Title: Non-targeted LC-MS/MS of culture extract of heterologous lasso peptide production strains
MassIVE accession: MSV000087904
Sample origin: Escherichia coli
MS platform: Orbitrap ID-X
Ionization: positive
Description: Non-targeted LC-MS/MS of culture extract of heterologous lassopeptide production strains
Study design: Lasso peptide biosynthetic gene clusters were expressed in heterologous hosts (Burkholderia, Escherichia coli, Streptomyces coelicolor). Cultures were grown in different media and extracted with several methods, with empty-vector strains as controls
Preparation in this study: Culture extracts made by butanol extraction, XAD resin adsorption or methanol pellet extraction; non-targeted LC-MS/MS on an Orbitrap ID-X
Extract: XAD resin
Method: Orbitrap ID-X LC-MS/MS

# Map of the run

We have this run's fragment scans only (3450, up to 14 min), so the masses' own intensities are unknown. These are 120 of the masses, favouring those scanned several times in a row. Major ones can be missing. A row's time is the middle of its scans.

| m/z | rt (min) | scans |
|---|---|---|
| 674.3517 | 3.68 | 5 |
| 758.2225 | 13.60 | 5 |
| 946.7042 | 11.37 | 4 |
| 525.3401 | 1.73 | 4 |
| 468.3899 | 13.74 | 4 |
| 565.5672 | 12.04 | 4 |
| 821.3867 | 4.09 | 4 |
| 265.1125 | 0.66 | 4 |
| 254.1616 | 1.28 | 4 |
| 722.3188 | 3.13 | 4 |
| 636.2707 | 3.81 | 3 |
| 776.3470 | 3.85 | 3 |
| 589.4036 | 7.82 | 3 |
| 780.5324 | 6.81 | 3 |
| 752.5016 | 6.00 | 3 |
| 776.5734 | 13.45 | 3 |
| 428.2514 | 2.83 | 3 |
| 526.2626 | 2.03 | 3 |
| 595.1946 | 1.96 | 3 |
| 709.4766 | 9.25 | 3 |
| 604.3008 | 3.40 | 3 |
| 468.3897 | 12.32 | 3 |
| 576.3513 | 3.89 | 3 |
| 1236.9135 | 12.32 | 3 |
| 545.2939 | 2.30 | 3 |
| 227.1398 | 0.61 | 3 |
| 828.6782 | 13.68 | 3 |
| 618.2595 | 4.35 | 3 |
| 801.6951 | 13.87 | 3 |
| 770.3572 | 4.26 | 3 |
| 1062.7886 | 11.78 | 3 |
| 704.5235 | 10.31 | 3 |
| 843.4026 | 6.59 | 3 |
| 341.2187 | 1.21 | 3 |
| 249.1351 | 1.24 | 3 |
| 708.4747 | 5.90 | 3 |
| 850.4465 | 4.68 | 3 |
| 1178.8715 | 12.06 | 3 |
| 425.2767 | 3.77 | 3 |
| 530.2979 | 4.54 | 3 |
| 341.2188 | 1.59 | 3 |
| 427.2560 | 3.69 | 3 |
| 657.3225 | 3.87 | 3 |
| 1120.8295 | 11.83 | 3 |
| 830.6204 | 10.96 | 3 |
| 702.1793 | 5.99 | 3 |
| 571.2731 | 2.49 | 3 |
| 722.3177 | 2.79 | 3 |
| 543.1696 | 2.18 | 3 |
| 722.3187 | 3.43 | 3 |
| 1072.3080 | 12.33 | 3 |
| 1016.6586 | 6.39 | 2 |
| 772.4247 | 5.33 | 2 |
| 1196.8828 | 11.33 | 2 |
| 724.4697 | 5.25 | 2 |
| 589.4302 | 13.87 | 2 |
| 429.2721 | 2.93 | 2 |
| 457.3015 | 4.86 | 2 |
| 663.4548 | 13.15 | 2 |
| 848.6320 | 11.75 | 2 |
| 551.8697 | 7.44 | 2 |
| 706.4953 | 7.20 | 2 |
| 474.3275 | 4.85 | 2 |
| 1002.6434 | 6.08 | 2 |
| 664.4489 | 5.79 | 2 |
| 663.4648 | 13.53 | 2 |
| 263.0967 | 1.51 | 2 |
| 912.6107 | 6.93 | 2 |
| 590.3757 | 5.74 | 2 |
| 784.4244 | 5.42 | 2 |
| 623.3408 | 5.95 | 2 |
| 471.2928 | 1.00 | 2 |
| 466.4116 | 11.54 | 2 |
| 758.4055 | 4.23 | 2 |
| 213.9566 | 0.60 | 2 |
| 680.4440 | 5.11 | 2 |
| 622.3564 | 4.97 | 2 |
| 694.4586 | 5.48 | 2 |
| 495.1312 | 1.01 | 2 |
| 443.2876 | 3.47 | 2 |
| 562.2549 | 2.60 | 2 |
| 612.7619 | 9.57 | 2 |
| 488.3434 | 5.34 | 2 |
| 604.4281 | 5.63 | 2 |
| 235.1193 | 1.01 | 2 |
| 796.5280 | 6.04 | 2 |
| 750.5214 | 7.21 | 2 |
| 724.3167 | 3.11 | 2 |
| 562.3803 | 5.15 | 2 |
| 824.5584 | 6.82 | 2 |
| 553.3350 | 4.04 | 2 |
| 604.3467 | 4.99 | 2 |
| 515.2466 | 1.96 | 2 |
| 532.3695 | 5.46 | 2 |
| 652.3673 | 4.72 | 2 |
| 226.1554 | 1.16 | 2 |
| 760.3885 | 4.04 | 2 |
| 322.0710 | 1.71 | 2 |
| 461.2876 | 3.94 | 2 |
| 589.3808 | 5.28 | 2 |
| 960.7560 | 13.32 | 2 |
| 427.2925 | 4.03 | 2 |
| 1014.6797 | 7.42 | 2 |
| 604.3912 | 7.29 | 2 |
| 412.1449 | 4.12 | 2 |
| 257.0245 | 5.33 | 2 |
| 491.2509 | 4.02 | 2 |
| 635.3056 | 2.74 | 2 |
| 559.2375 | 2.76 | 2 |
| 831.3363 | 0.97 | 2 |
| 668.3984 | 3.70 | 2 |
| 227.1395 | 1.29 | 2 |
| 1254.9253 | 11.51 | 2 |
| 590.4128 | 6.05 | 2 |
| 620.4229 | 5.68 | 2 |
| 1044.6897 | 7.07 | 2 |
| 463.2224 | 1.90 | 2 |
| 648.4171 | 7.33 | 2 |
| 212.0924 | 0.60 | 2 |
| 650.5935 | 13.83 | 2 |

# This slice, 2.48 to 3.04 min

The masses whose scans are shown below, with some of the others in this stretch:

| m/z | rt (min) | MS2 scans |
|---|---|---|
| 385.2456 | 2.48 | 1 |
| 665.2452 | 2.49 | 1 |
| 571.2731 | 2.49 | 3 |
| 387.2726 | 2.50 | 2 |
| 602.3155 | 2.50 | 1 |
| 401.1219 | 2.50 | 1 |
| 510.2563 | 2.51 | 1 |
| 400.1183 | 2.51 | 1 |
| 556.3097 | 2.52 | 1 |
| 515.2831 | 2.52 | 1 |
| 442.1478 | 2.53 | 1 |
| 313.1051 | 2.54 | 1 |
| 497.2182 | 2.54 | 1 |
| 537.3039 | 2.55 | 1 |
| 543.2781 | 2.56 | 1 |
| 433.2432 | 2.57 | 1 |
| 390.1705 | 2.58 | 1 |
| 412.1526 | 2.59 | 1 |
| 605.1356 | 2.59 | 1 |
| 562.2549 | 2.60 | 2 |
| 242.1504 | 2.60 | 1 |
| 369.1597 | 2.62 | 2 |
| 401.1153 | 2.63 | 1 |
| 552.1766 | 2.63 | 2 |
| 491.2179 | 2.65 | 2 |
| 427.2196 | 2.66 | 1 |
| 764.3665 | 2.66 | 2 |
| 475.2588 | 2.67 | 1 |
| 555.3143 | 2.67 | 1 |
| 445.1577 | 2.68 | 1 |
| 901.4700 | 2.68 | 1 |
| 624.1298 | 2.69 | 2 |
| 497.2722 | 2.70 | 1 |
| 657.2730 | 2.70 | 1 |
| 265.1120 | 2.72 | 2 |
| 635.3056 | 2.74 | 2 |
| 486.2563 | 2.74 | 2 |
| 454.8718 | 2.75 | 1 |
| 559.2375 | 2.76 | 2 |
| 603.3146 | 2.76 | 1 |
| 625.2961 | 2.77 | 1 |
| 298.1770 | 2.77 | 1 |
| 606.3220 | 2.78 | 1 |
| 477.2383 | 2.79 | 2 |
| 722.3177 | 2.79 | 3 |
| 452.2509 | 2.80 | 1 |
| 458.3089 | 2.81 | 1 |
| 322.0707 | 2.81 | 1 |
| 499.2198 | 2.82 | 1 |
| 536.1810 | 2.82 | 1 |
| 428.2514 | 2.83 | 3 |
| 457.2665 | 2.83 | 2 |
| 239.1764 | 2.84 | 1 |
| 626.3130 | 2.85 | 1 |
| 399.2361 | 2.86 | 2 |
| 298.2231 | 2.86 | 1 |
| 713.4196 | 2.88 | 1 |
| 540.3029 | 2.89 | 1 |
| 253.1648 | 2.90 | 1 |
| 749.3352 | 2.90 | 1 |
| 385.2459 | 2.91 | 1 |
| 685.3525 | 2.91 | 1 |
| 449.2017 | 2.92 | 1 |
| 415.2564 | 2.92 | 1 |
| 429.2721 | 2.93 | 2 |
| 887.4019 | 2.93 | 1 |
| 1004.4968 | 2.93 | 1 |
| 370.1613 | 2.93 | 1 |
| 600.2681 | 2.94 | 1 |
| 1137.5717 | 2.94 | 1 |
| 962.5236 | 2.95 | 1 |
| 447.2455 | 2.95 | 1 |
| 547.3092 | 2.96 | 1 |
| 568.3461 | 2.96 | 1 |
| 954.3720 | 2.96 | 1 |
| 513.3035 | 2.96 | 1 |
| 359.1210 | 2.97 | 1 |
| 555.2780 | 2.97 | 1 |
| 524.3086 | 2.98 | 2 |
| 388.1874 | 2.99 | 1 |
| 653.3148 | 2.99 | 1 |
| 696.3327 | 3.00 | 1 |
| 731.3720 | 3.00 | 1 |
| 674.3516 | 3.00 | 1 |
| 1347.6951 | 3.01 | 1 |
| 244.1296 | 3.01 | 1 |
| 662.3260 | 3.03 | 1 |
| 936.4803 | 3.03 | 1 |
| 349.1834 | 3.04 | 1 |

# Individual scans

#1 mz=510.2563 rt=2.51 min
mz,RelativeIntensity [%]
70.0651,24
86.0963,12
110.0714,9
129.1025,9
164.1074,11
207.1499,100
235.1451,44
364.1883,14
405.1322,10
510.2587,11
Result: By mass alone: 164.1074 C10H14NO+, 129.1025 C6H13N2O+, 110.0714 C5H8N3+, 86.0963 C5H12N+, 70.0651 C4H8N+.

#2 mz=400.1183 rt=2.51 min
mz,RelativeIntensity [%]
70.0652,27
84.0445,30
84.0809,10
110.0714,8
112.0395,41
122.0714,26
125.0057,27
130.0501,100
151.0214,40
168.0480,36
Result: C16H22N3O7S+; most likely C16H21N3O7S as [M+H]+. No structure assigned. Confidence 0.94. Class: Carboxylic acids and derivatives.
Chance of each structure for C16H21N3O7S [M+H]+: NC(CCC(=O)NC(CSc1ccc(O)cc1)C(=O)NCC(=O)O)C(=O)O (in silico) 12%; NC(CCC(=O)NC(CSc1ccccc1O)C(=O)NCC(=O)O)C(=O)O (in silico) 7%; NC(CCC(=O)NC(CSc1cccc(O)c1)C(=O)NCC(=O)O)C(=O)O (in silico) 3%; other 78%

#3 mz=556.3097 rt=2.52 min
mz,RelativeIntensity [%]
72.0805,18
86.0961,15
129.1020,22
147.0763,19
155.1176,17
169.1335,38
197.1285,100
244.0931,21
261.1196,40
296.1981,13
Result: C24H42N7O8+; most likely C24H41N7O8 as [M+H]+. No structure assigned. Confidence 0.96.

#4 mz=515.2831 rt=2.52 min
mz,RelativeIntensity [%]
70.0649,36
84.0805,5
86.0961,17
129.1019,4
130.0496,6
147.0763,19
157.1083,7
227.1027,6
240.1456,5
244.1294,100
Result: The ion is C22H39N6O8+. Confidence 0.99. Class: Polypeptides.

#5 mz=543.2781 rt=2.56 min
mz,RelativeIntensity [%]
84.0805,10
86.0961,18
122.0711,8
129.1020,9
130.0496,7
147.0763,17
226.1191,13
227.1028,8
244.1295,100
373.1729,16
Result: C23H39N6O9+; most likely C23H38N6O9 as [M+H]+. No structure assigned. Confidence 0.80.

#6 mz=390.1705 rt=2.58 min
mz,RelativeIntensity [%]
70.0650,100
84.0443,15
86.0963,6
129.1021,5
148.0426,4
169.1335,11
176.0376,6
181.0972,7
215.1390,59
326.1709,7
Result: By mass alone: 169.1335 C9H17N2O+, 86.0963 C5H12N+, 84.0443 C4H6NO+, 70.0650 C4H8N+. Formula candidates: C16H28N3O6S+, score 0.73. Top candidate: [M+H]+ of C16H27N3O6S.

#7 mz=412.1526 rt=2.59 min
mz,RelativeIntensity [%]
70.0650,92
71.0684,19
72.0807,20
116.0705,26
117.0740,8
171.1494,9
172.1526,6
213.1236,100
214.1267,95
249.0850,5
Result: By mass alone: 171.1494 C9H19N2O+, 116.0705 C5H10NO2+, 72.0807 C4H10N+, 70.0650 C4H8N+.

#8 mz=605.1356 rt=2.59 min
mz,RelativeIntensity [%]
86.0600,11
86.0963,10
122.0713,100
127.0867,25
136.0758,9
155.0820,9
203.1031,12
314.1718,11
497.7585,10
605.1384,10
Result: By mass alone: 136.0758 C8H10NO+, 127.0867 C6H11N2O+, 122.0713 C6H8N3+, 86.0963 C5H12N+, 86.0600 C4H8NO+.

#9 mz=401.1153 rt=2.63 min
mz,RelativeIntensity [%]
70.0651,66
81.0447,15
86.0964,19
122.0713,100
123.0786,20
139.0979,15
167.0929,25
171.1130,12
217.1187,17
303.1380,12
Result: Mass differences fit H3PO4 to 303.1380. By mass alone: 167.0929 C7H11N4O+, 139.0979 C6H11N4+, 122.0713 C6H8N3+, 86.0964 C5H12N+, 70.0651 C4H8N+. Formula candidates: C11H21N4O12+, score 0.12.

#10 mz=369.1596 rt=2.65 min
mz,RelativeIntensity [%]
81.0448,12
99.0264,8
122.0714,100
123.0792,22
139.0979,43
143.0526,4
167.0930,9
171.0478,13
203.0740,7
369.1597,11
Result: By mass alone: 139.0979 C6H11N4+, 122.0714 C6H8N3+, 81.0448 C4H5N2+. Formula candidates: C16H25N4O4S+, score 0.18.

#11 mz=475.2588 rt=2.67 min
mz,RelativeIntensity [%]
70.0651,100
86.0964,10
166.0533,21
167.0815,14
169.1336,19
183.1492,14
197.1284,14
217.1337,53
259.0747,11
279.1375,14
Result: By mass alone: 169.1336 C9H17N2O+, 167.0815 C8H11N2O2+, 86.0964 C5H12N+, 70.0651 C4H8N+. Formula candidates: C21H39N4O6S+, score 0.15.

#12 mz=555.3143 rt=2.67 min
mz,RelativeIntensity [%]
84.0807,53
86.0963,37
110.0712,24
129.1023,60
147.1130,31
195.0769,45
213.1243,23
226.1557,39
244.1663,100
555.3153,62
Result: C25H43N6O8+; most likely C25H42N6O8 as [M+H]+. No structure assigned. A better scan would help confirm this. Confidence 0.88.

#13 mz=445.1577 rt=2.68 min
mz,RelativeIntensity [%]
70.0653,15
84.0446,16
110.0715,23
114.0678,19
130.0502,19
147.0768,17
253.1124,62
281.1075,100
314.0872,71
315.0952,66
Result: By mass alone: 147.0768 C5H11N2O3+, 130.0502 C5H8NO3+, 110.0715 C5H8N3+, 84.0446 C4H6NO+, 70.0653 C4H8N+. Formula candidates: C18H21N8O6+, score 0.12.

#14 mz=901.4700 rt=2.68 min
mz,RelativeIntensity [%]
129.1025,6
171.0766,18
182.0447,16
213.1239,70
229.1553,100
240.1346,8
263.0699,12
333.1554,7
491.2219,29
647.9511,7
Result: By mass alone: 171.0766 C7H11N2O3+, 129.1025 C6H13N2O+.

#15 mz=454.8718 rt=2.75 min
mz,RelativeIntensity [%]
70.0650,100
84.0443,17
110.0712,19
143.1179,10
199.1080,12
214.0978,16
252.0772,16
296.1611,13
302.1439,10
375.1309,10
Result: By mass alone: 143.1179 C7H15N2O+, 110.0712 C5H8N3+, 84.0443 C4H6NO+, 70.0650 C4H8N+.

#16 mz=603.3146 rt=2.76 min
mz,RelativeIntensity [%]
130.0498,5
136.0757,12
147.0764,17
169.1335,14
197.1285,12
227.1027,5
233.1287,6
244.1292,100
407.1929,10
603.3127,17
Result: Likely CC(C)C(N)C(=O)N1CCCC1C(=O)NC(Cc1ccc(O)cc1)C(=O)N1CCCC1C(=O)NC(CCC(N)=O)C(=O)O or a close isomer (C29H42N6O8, [M+H]+). Confidence 0.78. Class: Polypeptides.

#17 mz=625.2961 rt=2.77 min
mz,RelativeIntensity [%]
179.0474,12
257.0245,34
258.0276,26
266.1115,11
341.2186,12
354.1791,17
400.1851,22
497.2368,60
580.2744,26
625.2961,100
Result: Comes out with scan 16, and the two masses fit one molecule, C29H42N6O8, as [M+H]+ there and [M+Na]+ here. So this ion is probably C29H42N6NaO8+.
Chance of each structure for C29H42N6O8 [M+Na]+: CC(C)C(N)C(=O)N1CCCC1C(=O)NC(Cc1ccc(O)cc1)C(=O)N1CCCC1C(=O)NC(CCC(N)=O)C(=O)O 43%; CC(C)C(NC(=O)C1CCCN1)C(=O)NC(Cc1ccc(O)cc1)C(=O)N1CCCC1C(=O)NC(CCC(N)=O)C(=O)O (in silico) 3%; other 54%

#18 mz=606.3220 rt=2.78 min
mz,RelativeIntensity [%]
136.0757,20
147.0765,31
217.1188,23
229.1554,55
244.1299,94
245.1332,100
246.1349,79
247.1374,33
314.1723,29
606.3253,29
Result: By mass alone: 147.0765 C5H11N2O3+, 136.0757 C8H10NO+.

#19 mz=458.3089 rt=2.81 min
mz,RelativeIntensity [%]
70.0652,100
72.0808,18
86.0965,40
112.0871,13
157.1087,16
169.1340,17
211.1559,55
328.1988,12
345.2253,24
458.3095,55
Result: Tentative composition C20H40N7O5+. Confidence 0.72.

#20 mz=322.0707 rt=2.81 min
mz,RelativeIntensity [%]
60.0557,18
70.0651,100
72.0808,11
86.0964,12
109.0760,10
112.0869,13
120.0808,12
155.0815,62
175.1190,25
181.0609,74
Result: By mass alone: 155.0815 C7H11N2O2+, 120.0808 C8H10N+, 112.0869 C5H10N3+, 86.0964 C5H12N+, 70.0651 C4H8N+. Formula candidates: C10H16N3O7S+, score 0.63; C13H13ClN5O3+, score 0.09. Top candidate: [M+H]+ of C10H15N3O7S.

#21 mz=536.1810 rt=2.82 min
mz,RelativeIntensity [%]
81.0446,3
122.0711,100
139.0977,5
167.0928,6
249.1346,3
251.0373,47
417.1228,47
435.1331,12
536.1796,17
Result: By mass alone: 167.0928 C7H11N4O+, 139.0977 C6H11N4+, 122.0711 C6H8N3+.

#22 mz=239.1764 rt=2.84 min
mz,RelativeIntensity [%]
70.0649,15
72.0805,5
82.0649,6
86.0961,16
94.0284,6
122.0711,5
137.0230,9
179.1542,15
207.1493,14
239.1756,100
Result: Mass differences fit CH4O to 207.1493, C2H4O2 to 179.1542. C13H23N2O2+; most likely C13H22N2O2 as [M+H]+. No structure assigned. Confidence 0.78.

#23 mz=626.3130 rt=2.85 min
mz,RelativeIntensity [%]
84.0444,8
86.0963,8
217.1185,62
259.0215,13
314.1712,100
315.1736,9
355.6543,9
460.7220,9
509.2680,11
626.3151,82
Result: By mass alone: 86.0963 C5H12N+, 84.0444 C4H6NO+.

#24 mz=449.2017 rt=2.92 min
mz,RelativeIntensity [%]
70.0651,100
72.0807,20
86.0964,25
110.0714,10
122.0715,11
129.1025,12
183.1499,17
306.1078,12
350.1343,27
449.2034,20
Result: By mass alone: 129.1025 C6H13N2O+, 122.0715 C6H8N3+, 86.0964 C5H12N+, 72.0807 C4H10N+, 70.0651 C4H8N+.

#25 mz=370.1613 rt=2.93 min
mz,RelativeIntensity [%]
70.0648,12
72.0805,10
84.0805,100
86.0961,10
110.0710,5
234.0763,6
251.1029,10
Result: By mass alone: 86.0961 C5H12N+, 84.0805 C5H10N+, 72.0805 C4H10N+, 70.0648 C4H8N+. Formula candidates: C16H24N3O7+, score 0.75.

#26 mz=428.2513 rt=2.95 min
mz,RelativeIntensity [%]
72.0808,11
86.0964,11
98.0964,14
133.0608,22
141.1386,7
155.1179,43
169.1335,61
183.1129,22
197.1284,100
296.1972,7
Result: C19H34N5O6+; most likely C19H33N5O6 as [M+H]+. No structure assigned. Confidence 0.79.

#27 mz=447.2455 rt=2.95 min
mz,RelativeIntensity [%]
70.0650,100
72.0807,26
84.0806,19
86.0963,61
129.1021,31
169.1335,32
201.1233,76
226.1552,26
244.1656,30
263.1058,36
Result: Mass differences fit C8H13NO5 to 244.1656. C19H35N4O8+; most likely C19H34N4O8 as [M+H]+. No structure assigned. Confidence 0.85. Class: Polypeptides.
Chance of each structure for C19H34N4O8 [M+H]+: CCC(C)C(NC(=O)C(CO)NC(=O)C(CC(=O)O)NC(=O)C(N)CC(C)C)C(=O)O (in silico) 8%; CC(C)CC(N)C(=O)NC(CC(=O)O)C(=O)NC(CO)C(=O)NC(CC(C)C)C(=O)O (in silico) 4%; other 88%

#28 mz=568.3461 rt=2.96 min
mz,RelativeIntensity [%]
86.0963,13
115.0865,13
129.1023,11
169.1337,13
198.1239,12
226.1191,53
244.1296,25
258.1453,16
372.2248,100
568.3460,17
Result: Tentatively CC(C)C(NC(=O)C1CCCN1)C(=O)N1CCCC1C(=O)NC(CCC(N)=O)C(=O)NC(CCCCN)C(=O)O or a related isomer (C26H45N7O7, [M+H]+). Confidence 0.50. Class: Polypeptides.

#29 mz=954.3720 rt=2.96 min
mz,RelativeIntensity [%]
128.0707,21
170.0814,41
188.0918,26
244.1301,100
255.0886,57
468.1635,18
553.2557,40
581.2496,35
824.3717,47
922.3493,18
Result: By mass alone: 170.0814 C8H12NO3+, 128.0707 C6H10NO2+.

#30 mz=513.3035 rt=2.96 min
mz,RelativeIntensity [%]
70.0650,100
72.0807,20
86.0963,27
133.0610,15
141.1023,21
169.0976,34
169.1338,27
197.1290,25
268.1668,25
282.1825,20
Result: Tentative composition C23H41N6O7+. Confidence 0.56.

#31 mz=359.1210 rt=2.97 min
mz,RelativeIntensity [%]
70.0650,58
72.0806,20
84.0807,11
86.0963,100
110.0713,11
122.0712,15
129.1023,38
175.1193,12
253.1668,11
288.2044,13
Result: By mass alone: 129.1023 C6H13N2O+, 122.0712 C6H8N3+, 86.0963 C5H12N+, 72.0806 C4H10N+, 70.0650 C4H8N+. Formula candidates: C13H19N4O8+, score 0.15.

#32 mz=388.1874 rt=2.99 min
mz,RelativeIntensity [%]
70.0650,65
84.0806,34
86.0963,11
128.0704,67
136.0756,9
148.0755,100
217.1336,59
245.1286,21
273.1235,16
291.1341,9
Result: Tentative composition C20H26N3O5+. Confidence 0.79. Class: Carboxylic acids and derivatives.

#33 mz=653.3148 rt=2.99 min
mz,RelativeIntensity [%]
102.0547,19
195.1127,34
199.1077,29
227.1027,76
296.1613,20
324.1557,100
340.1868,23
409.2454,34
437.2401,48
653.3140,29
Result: By mass alone: 102.0547 C4H8NO2+.

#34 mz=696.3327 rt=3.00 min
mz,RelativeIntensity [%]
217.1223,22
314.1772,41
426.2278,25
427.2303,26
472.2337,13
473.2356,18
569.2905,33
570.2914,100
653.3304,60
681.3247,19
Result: C32H47N7NaO9+; most likely C32H47N7O9 as [M+Na]+. No structure assigned. A better scan would help confirm this. Confidence 0.81.
Chance of each structure for C32H47N7O9 [M+Na]+: CC(N)C(=O)NC(C(=O)N1CCCC1C(=O)NC(Cc1ccc(O)cc1)C(=O)N1CCCC1C(=O)NC(CCC(N)=O)C(=O)O)C(C)C 35%; CC(=O)NCCCCC(N)C(=O)N1CCCC1C(=O)NC(Cc1ccc(O)cc1)C(=O)N1CCCC1C(=O)NC(CCC(N)=O)C(=O)O (in silico) 4%; other 61%

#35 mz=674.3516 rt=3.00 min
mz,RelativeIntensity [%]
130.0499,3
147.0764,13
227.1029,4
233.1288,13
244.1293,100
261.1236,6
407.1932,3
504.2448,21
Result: Elutes with scan 34, and together they fit one molecule, C32H47N7O9, as [M+Na]+ there and [M+H]+ here. Tentatively CC(N)C(=O)NC(C(=O)N1CCCC1C(=O)NC(Cc1ccc(O)cc1)C(=O)N1CCCC1C(=O)NC(CCC(N)=O)C(=O)O)C(C)C or a related isomer (C32H47N7O9, [M+H]+). Confidence 0.52.

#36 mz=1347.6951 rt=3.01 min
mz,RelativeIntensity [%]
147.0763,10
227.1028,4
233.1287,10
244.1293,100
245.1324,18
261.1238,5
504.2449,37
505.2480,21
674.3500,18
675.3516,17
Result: Elutes with scan 35, and together they fit one molecule, C32H47N7O9, as [M+H]+ there and [2M+H]+ here. The ion is then C64H95N14O18+.

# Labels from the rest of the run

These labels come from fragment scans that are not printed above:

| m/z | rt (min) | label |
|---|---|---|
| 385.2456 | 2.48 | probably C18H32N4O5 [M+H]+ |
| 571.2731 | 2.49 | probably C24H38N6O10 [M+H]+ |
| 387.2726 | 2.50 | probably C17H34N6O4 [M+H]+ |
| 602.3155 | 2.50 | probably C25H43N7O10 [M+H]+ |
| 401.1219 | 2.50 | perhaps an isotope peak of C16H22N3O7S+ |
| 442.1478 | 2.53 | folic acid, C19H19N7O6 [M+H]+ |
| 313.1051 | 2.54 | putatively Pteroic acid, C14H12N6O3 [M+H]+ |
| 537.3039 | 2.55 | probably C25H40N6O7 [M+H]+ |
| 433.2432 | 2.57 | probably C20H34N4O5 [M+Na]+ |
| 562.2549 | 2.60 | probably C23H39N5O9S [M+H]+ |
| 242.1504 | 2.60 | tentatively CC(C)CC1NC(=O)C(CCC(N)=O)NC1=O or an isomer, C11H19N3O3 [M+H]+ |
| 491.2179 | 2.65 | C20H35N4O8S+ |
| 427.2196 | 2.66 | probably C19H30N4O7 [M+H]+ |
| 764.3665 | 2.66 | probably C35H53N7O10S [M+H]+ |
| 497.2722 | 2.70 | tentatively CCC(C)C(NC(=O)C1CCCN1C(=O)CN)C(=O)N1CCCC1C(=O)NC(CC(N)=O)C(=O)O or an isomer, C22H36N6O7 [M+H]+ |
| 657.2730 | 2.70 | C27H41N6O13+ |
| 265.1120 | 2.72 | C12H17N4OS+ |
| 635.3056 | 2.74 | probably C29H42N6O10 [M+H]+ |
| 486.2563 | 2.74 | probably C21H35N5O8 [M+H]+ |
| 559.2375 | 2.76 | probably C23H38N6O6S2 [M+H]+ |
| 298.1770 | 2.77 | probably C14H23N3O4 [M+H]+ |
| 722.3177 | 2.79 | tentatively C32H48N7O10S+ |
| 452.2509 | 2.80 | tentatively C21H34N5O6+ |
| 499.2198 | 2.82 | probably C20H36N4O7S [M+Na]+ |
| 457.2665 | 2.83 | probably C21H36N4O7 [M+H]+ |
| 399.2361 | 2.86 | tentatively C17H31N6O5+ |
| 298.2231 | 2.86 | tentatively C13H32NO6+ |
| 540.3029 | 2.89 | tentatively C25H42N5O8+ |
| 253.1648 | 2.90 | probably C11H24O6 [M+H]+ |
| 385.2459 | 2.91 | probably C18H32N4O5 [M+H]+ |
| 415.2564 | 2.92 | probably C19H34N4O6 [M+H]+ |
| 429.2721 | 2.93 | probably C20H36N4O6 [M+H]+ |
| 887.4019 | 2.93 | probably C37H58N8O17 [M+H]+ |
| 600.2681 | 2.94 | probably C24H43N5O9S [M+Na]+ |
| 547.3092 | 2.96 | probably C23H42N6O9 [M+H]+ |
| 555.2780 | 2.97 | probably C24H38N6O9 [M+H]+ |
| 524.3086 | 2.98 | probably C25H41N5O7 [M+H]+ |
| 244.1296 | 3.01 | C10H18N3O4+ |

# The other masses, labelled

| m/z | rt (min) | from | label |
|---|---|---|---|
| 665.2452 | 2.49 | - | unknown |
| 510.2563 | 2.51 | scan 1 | unknown |
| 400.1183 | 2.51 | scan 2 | probably C16H21N3O7S [M+H]+ |
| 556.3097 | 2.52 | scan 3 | probably C24H41N7O8 [M+H]+ |
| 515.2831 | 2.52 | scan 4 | C22H39N6O8+ |
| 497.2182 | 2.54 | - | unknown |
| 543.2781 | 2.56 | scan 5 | probably C23H38N6O9 [M+H]+ |
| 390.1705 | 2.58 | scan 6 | unknown |
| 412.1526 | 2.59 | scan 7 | unknown |
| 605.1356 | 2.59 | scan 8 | unknown |
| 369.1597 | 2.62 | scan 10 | unknown |
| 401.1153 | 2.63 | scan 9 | unknown |
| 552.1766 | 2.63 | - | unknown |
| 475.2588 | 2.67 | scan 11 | unknown |
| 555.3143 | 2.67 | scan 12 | probably C25H42N6O8 [M+H]+ |
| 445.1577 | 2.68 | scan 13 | unknown |
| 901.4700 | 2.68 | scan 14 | unknown |
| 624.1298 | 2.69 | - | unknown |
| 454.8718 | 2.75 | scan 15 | unknown |
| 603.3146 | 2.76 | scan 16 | likely CC(C)C(N)C(=O)N1CCCC1C(=O)NC(Cc1ccc(O)cc1)C(=O)N1CCCC1C(=O)NC(CCC(N)=O)C(=O)O or an isomer, C29H42N6O8 [M+H]+ |
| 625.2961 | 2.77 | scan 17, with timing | probably [M+Na]+ of the molecule that gives 603.3146 (C29H42N6O8) |
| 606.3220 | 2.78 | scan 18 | unknown |
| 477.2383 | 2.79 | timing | probably [M+H]+ of the molecule that gives 499.2198 (C20H36N4O7S) |
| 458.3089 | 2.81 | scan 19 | tentatively C20H40N7O5+ |
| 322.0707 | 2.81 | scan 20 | unknown |
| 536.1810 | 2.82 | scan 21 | unknown |
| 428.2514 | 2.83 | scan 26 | probably C19H33N5O6 [M+H]+ |
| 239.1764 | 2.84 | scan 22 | probably C13H22N2O2 [M+H]+ |
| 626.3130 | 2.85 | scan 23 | unknown |
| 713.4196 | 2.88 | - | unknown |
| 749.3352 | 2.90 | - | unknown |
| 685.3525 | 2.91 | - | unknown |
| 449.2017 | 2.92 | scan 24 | unknown |
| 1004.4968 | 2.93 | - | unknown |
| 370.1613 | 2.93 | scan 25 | unknown |
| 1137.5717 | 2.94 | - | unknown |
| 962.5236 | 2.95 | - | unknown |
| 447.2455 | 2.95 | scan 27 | probably C19H34N4O8 [M+H]+ |
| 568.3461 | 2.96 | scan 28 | tentatively CC(C)C(NC(=O)C1CCCN1)C(=O)N1CCCC1C(=O)NC(CCC(N)=O)C(=O)NC(CCCCN)C(=O)O or an isomer, C26H45N7O7 [M+H]+ |
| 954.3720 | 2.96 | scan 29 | unknown |
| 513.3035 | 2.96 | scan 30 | tentatively C23H41N6O7+ |
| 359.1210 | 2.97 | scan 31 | unknown |
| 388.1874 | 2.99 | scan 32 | tentatively C20H26N3O5+ |
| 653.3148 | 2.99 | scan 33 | unknown |
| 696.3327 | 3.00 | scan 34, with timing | probably [M+Na]+ of the molecule that gives 674.3516 (C32H47N7O9) |
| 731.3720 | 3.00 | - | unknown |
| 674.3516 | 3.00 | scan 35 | tentatively CC(N)C(=O)NC(C(=O)N1CCCC1C(=O)NC(Cc1ccc(O)cc1)C(=O)N1CCCC1C(=O)NC(CCC(N)=O)C(=O)O)C(C)C or an isomer, C32H47N7O9 [M+H]+ |
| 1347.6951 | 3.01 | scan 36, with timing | probably [2M+H]+ of the molecule that gives 674.3516 (C32H47N7O9) |
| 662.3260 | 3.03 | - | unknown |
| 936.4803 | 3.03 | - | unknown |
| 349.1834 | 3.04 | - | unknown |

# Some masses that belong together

- At 2.76 min, 2 masses probably come from one molecule, likely CC(C)C(N)C(=O)N1CCCC1C(=O)NC(Cc1ccc(O)cc1)C(=O)N1CCCC1C(=O)NC(CCC(N)=O)C(=O)O or an isomer (C29H42N6O8): 603.3146 [M+H]+ and 625.2961 [M+Na]+.
- At 2.82 min, 2 masses probably come from one molecule, C20H36N4O7S: 499.2198 [M+Na]+ and 477.2383 [M+H]+.
- At 3.00 min, 3 masses probably come from one molecule, tentatively CC(N)C(=O)NC(C(=O)N1CCCC1C(=O)NC(Cc1ccc(O)cc1)C(=O)N1CCCC1C(=O)NC(CCC(N)=O)C(=O)O)C(C)C or an isomer (C32H47N7O9): 674.3516 [M+H]+, 696.3327 [M+Na]+ and 1347.6951 [2M+H]+.